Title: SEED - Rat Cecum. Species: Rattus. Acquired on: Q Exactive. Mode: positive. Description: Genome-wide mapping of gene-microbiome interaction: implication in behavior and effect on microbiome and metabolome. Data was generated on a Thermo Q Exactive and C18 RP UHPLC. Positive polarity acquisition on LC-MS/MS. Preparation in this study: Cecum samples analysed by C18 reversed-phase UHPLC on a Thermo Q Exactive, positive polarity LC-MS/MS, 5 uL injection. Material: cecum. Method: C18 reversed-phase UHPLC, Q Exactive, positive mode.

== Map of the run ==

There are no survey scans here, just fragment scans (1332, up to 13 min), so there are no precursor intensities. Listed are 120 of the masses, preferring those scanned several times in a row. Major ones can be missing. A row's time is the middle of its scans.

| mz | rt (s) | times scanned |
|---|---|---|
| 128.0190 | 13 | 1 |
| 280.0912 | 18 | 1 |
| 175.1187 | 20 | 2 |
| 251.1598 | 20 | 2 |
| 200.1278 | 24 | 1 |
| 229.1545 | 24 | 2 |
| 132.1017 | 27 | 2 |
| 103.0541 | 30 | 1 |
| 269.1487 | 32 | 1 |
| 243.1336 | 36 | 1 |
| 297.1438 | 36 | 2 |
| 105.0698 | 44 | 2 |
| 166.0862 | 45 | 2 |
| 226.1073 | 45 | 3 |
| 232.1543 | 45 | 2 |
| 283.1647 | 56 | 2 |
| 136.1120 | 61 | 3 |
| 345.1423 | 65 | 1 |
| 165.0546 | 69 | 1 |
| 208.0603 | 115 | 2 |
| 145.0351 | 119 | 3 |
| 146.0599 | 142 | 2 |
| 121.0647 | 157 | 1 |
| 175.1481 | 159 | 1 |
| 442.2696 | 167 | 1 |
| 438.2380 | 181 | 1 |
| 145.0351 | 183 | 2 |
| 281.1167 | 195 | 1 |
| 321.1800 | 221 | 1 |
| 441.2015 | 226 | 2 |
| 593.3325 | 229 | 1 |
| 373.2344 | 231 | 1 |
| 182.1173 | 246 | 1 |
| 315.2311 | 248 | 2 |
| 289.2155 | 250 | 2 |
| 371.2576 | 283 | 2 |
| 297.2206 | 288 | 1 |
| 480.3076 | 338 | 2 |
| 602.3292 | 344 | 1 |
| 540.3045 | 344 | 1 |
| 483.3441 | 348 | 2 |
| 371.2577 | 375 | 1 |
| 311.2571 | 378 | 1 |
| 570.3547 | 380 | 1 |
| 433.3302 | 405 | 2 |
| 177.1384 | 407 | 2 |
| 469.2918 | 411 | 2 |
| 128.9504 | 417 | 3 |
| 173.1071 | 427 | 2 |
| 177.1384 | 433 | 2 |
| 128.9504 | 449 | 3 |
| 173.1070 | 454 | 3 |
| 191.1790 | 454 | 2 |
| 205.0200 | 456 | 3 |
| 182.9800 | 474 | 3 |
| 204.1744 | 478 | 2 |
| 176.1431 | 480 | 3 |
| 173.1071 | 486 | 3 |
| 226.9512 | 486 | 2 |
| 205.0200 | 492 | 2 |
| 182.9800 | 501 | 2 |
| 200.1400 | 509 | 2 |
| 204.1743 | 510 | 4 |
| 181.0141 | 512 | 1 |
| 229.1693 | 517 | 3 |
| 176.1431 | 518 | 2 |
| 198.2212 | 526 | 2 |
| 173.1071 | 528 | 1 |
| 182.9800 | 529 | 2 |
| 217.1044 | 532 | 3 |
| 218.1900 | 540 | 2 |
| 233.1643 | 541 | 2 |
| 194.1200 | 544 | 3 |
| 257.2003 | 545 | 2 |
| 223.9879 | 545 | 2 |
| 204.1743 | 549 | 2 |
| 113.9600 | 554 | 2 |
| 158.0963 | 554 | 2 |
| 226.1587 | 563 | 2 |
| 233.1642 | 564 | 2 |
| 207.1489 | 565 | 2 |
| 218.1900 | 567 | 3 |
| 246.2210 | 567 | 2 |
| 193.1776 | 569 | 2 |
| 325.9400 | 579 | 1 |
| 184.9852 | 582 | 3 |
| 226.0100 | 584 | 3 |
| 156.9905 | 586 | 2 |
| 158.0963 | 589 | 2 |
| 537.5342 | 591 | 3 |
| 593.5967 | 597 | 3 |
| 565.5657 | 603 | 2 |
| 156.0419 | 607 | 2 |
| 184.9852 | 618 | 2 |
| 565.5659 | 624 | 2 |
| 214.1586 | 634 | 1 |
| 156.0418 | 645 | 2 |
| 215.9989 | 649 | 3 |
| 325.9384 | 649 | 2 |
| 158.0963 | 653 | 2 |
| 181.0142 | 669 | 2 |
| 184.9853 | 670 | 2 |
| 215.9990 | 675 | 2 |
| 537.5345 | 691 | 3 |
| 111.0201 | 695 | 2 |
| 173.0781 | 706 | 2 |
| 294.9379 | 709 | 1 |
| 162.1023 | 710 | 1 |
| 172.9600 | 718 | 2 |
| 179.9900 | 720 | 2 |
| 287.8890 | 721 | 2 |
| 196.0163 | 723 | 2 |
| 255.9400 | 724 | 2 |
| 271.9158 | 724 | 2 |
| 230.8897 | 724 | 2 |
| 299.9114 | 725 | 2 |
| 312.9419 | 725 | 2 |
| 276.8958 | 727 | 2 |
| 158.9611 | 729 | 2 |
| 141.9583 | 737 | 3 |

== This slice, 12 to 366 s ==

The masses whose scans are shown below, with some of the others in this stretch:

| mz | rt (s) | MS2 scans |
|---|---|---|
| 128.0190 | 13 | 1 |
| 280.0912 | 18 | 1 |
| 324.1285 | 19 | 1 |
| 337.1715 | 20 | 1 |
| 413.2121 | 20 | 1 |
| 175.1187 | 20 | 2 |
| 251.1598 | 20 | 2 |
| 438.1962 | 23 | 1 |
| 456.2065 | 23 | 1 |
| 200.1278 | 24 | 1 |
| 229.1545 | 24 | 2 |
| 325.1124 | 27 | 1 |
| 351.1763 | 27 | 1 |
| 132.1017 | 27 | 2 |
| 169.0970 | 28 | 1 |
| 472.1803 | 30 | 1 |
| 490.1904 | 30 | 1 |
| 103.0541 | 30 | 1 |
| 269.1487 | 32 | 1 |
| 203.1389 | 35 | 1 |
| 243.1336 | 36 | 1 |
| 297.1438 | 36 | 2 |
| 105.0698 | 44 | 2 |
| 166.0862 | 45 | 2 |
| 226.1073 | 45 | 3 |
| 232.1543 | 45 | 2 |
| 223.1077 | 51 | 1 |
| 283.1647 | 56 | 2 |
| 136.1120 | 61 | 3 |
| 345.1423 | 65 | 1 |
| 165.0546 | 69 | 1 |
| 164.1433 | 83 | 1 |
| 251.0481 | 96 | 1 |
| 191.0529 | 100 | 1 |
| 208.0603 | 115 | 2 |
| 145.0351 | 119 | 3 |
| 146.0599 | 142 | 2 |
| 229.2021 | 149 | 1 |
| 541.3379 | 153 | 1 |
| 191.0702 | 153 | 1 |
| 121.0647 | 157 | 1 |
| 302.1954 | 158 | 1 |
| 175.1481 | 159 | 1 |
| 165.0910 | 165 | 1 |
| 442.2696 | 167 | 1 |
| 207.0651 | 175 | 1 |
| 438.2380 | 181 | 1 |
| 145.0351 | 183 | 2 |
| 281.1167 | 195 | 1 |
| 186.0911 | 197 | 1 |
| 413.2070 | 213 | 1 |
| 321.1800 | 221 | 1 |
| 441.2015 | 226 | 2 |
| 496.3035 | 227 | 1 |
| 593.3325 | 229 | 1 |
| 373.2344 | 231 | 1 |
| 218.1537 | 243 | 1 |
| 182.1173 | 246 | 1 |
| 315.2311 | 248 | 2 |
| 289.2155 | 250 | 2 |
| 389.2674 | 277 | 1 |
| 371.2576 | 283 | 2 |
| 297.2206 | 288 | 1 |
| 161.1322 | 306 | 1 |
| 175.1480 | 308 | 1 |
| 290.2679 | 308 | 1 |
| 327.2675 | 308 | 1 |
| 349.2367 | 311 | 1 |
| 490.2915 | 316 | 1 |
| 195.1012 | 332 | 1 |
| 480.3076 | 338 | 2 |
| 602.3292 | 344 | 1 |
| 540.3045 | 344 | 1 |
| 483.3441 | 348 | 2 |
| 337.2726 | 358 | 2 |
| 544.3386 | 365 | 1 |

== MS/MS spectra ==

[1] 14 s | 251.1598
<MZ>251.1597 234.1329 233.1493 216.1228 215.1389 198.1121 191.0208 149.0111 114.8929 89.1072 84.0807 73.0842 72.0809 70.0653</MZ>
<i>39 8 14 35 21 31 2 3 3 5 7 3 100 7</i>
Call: Assigned product ions: 234.1329 C10H20NO5+, 233.1493 C10H21N2O4+, 216.1228 C10H18NO4+, 215.1389 C10H19N2O3+, 198.1121 C10H16NO3+, 72.0809 C4H10N+. Likely formula C10H22N2O5 ([M+H]+, ion C10H23N2O5+). Class: Organooxygen compounds.
Structure candidates for C10H22N2O5 [M+H]+, most likely first:
NCCCCNCC(=O)C(O)C(O)C(O)CO (in silico), p=0.05
NCCCCNC1C(O)OC(CO)C(O)C1O (in silico), p=0.04
NCCCCNCC1(O)OC(CO)C(O)C1O (in silico), p=0.04
NCCCCNC(C=O)C(O)C(O)C(O)CO (in silico), p=0.03
something else, p=0.84

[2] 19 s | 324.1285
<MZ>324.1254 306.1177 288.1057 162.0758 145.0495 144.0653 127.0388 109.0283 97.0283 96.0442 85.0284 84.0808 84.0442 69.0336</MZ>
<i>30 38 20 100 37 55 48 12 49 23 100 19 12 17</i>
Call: The ion is C12H22NO9+.

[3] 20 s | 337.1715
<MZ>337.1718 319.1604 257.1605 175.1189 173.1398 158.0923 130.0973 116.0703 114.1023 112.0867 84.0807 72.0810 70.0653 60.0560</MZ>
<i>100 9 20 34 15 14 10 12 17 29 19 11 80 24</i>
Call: Likely formula C12H24N4O7 ([M+H]+, ion C12H25N4O7+).
Structure candidates for C12H24N4O7 [M+H]+, most likely first:
N2-Fructopyranosylarginine, N=C(N)NCCCC(NCC1(O)OCC(O)C(O)C1O)C(=O)O, p=0.22
NC(N)=NCCCC(NCC(=O)C(O)C(O)C(O)CO)C(=O)O, p=0.09
NC(N)=NCCCC(NC1C(O)OC(CO)C(O)C1O)C(=O)O, p=0.05
something else, p=0.64

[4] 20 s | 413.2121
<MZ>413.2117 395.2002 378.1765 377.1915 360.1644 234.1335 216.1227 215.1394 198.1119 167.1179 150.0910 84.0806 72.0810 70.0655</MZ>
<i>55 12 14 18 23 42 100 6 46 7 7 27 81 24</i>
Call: Likely formula C16H32N2O10 ([M+H]+, ion C16H33N2O10+). Class: Organooxygen compounds.

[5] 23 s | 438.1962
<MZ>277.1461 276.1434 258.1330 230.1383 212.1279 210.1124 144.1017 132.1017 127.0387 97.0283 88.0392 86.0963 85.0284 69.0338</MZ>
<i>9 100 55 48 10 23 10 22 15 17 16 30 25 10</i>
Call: Fragment formulas: 276.1434 C12H22NO6+, 258.1330 C12H20NO5+, 230.1383 C11H20NO4+. The ion is C18H32NO11+.

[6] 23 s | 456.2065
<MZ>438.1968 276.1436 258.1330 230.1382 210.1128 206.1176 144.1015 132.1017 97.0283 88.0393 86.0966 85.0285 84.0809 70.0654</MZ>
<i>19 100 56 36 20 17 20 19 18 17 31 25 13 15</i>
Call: Fragments: 276.1436 C12H22NO6+, 258.1330 C12H20NO5+. The ion is C18H34NO12+.

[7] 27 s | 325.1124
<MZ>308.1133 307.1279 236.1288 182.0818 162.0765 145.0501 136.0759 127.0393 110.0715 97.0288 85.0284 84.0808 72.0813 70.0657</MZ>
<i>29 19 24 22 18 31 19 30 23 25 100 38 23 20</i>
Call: Losses from the precursor: C6H12O6 to 145.0501. Low-mass fragments fit 127.0393 C6H7O3+, 110.0715 C5H8N3+, 97.0288 C5H5O2+, 85.0284 C4H5O2+, 84.0808 C5H10N+. Commonly read as 110.0715 (histidine immonium), 84.0808 (lysine or pipecolate immonium), though other structures fit.

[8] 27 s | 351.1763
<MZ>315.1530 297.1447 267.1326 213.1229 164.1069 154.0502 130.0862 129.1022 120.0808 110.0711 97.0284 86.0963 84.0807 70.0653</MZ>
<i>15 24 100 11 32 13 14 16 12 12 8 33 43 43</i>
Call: Losses from the precursor: 3 H2O to 297.1447. Ion formula probably C14H27N2O8+. This spectrum alone may not be enough to confirm it.

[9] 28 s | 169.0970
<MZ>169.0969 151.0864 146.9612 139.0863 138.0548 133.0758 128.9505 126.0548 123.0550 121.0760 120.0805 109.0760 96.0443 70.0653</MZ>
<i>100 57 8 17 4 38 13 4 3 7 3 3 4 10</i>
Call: Fragments: 151.0864 C8H11N2O+, 139.0863 C7H11N2O+, 133.0758 C8H9N2+, 121.0760 C7H9N2+, 96.0443 C5H6NO+, 70.0653 C4H8N+. The ion is C8H13N2O2+.

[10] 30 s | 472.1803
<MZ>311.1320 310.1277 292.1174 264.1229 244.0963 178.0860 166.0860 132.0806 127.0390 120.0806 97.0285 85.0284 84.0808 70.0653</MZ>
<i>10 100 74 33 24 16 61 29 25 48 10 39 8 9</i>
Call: Assigned ions: 310.1277 C15H20NO6+, 292.1174 C15H18NO5+, 166.0860 C9H12NO2+. The ion is C21H30NO11+.

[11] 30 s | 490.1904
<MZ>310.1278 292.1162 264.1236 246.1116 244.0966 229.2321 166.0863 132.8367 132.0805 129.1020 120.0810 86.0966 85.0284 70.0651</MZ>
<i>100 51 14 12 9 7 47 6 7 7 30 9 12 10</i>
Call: Likely formula C21H31NO12 ([M+H]+, ion C21H32NO12+).
Structure candidates for C21H31NO12 [M+H]+, most likely first:
O=C(O)C(Cc1ccccc1)NCC1(O)OCC(O)C(OC2OC(CO)C(O)C(O)C2O)C1O, p=0.19
O=C(O)C(Cc1ccccc1)NCC1(O)OC(CO)C(OC2OC(CO)C(O)C(O)C2O)C1O (in silico), p=0.05
something else, p=0.76

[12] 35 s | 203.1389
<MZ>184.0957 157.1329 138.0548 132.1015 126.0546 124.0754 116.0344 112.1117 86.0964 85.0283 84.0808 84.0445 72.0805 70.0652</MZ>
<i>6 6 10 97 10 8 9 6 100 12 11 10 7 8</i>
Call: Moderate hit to Ala-Leu, CC(C)CC(NC(=O)C(C)N)C(=O)O; C9H18N2O3 as [M+H]+. The formula is firmer than the structure. Alternative with the same formula: Ala-Ile (CCC(C)C(N=C(O)C(C)N)C(=O)O).

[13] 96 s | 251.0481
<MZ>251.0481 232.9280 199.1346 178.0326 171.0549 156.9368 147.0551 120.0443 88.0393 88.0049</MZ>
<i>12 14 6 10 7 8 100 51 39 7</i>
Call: Peaks explained: 147.0551 C8H7N2O+, 120.0443 C7H6NO+, 88.0393 C3H6NO2+. Likely formula C11H10N2O3S ([M+H]+, ion C11H11N2O3S+).
Structure candidates for C11H10N2O3S [M+H]+, most likely first:
O=C(O)C1CSC2(N1)C(=O)Nc1ccccc12, p=0.11
O=C(O)C1CSC2Nc3ccccc3C(=O)N21 (in silico), p=0.07
O=C(O)C1CSC(c2nc3ccccc3o2)N1 (in silico), p=0.06
something else, p=0.76

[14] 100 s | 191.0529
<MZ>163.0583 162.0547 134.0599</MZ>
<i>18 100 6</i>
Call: Likely formula C10H7NO3 ([M+H]+, ion C10H8NO3+). What was isolated is the M+1 isotope of that ion.

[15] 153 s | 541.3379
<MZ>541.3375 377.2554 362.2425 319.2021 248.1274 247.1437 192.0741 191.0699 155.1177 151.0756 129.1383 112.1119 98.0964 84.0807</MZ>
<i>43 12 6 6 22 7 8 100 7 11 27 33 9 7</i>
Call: Likely formula C30H44N4O5 ([M+H]+, ion C30H45N4O5+).

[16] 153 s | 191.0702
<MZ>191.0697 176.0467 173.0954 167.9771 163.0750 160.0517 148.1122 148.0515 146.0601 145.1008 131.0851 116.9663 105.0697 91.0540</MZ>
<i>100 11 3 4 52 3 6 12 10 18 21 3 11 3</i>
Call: Assigned product ions: 163.0750 C10H11O2+, 105.0697 C8H9+. Best structure, with high confidence: 3,4-Dimethoxycinnamic acid, COc1ccc(C=CC(=O)O)cc1OC (C11H12O4, [M+H-H2O]+). Class: Cinnamic acids and derivatives.
Structure candidates for C11H12O4 [M+H-H2O]+, most likely first:
3,4-Dimethoxycinnamic acid, COc1ccc(C=CC(=O)O)cc1OC, p=0.92
something else, p=0.08

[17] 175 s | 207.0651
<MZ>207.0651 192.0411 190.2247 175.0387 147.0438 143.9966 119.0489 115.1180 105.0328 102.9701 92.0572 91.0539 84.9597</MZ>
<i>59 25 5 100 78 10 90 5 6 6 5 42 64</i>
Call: Assigned ions: 175.0387 C10H7O3+, 119.0489 C8H7O+. The ion is C11H11O4+. Class: Cinnamic acids and derivatives.

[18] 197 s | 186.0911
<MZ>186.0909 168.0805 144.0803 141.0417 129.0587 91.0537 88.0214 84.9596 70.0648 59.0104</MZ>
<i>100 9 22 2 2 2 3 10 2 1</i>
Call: Assigned product ions: 168.0805 C12H10N+, 144.0803 C10H10N+, 91.0537 C7H7+. The ion is C12H12NO+.
Structure candidates for C12H13NO2 [M+H-H2O]+, most likely first:
Indole-3-butyric acid, O=C(O)CCCc1c[nH]c2ccccc12, p=0.13
something else, p=0.87

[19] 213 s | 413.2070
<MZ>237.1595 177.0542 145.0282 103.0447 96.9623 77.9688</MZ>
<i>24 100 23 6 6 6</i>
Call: Assigned product ions: 237.1595 C13H21N2O2+, 177.0542 C10H9O3+, 145.0282 C9H5O2+. Likely formula C23H28N2O5 ([M+H]+, ion C23H29N2O5+). Class: Cinnamic acids and derivatives.
Structure candidates for C23H28N2O5 [M+H]+, most likely first:
COc1cc(C=CC(=O)NCCCCNC(=O)CCc2ccc(O)cc2)ccc1O (in silico), p=0.16
COc1cc(C=CC(=O)N(CCCCN)C(=O)CCc2ccc(O)cc2)ccc1O (in silico), p=0.04
something else, p=0.80

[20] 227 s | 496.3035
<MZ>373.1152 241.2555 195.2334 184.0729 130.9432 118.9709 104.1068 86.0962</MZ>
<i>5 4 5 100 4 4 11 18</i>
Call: [M+H]+ of PC 15:0, C23H46NO8P.

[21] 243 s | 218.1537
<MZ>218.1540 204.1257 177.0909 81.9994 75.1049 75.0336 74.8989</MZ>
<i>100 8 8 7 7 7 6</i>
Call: Ion formula probably C14H20NO+.

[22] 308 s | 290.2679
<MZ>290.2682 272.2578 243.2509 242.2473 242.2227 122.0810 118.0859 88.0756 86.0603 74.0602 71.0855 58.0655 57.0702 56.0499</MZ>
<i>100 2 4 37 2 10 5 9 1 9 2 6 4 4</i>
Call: The ion is C16H36NO3+. Class: Organonitrogen compounds.

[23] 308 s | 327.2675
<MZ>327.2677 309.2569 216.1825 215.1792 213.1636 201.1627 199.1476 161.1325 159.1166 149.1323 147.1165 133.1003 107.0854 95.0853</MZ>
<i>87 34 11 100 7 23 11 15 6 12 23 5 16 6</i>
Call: The ion is C23H35O+. Class: Steroids and steroid derivatives.

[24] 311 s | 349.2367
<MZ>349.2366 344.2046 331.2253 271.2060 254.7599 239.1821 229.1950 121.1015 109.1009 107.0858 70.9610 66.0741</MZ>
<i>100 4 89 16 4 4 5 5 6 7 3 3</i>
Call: Peaks explained: 331.2253 C21H31O3+, 271.2060 C19H27O+, 109.1009 C8H13+, 107.0858 C8H11+. Likely formula C21H32O4 ([M+H]+, ion C21H33O4+).

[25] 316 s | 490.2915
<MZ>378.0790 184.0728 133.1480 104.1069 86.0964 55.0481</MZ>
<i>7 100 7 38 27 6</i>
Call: Assigned product ions: 184.0728 C5H15NO4P+, 104.1069 C5H14NO+, 86.0964 C5H12N+. lysophosphatidylcholine; LPC 16:3; C24H44NO7P; [M+H]+.

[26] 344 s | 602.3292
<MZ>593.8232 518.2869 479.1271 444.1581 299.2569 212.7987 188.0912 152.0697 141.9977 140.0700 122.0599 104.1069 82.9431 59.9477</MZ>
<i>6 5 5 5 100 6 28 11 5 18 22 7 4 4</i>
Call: Low-mass fragments fit 140.0700 C7H10NO2+, 122.0599 C7H8NO+, 104.1069 C5H14NO+. Ranked ion formulas (unconfirmed): C31H49NNaO9+, score 0.40.

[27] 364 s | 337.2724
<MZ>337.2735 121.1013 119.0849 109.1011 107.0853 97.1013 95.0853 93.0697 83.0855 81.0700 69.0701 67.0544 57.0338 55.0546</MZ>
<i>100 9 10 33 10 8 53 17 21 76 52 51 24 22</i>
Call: Fragment formulas: 95.0853 C7H11+, 81.0700 C6H9+, 69.0701 C5H9+. Likely the lipid MG 18:2 (C21H38O4, [M+H-H2O]+).

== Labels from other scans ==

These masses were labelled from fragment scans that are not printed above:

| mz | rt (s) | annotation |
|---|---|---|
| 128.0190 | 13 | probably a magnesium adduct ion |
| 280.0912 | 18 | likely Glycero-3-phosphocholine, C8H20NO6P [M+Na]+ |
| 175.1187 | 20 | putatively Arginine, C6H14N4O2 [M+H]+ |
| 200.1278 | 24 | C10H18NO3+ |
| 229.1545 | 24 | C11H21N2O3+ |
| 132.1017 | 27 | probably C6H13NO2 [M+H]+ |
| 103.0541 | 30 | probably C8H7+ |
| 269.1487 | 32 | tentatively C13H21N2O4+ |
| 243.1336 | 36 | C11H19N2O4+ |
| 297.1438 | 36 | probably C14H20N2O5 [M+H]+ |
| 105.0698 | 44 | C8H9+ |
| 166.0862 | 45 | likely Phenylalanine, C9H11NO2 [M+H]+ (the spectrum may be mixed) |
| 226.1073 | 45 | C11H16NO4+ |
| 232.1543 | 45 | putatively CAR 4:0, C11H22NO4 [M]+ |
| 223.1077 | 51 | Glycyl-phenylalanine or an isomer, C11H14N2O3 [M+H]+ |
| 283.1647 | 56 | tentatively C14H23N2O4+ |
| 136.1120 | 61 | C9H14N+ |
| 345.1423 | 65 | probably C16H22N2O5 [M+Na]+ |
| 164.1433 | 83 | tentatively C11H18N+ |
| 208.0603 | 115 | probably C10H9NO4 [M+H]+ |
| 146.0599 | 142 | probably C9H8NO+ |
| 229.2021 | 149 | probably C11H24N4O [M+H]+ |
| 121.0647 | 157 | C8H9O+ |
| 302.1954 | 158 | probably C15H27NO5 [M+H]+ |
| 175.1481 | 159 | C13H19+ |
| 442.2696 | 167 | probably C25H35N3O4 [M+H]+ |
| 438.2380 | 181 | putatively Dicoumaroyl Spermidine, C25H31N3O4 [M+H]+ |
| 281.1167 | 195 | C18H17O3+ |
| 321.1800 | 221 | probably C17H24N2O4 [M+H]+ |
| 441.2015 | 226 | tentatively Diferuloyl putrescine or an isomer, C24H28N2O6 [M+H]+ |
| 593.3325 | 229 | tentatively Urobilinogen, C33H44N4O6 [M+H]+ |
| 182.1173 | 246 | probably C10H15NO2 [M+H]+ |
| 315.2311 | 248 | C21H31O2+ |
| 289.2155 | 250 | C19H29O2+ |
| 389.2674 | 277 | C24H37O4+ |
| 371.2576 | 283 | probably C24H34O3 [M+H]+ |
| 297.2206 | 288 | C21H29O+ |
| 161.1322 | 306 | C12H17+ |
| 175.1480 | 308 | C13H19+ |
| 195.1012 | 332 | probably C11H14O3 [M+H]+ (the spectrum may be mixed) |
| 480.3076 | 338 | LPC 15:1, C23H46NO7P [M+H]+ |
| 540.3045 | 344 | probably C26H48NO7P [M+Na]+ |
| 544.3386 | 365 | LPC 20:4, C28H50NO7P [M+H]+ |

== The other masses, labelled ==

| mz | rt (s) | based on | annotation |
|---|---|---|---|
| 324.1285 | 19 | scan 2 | C12H22NO9+ |
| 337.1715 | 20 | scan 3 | probably C12H24N4O7 [M+H]+ |
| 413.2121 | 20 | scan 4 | probably C16H32N2O10 [M+H]+ |
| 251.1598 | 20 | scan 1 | probably C10H22N2O5 [M+H]+ |
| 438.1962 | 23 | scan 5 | C18H32NO11+ |
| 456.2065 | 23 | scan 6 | C18H34NO12+ |
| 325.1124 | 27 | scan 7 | unknown |
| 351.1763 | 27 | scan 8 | tentatively C14H27N2O8+ |
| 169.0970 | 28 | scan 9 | C8H13N2O2+ |
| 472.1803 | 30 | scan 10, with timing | probably [M+H-H2O]+ of the molecule that gives 490.1904 (C21H31NO12) |
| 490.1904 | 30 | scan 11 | probably C21H31NO12 [M+H]+ |
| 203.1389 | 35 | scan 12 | tentatively Ala-Leu or an isomer, C9H18N2O3 [M+H]+ |
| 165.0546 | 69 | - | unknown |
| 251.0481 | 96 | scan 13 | probably C11H10N2O3S [M+H]+ |
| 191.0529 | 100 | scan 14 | perhaps an isotope peak of C10H8NO3+ |
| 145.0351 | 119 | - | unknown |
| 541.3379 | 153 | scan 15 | probably C30H44N4O5 [M+H]+ |
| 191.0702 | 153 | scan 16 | 3,4-Dimethoxycinnamic acid, C11H12O4 [M+H-H2O]+ |
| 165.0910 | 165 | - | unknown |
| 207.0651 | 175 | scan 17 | C11H11O4+ |
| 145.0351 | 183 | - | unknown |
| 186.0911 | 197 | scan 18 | C12H12NO+ |
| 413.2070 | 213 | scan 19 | probably C23H28N2O5 [M+H]+ |
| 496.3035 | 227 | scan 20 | PC 15:0, C23H46NO8P [M+H]+ |
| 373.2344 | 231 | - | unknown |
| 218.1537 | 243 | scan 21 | tentatively C14H20NO+ |
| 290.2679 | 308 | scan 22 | C16H36NO3+ |
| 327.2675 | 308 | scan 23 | C23H35O+ |
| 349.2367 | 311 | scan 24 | probably C21H32O4 [M+H]+ |
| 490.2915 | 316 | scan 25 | LPC 16:3, C24H44NO7P [M+H]+ |
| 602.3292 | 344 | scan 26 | unknown |
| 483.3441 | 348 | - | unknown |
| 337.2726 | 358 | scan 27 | likely MG 18:2, C21H38O4 [M+H-H2O]+ |

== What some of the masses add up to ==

- At 30 s, 2 masses probably come from one molecule, C21H31NO12: 490.1904 [M+H]+ and 472.1803 [M+H-H2O]+.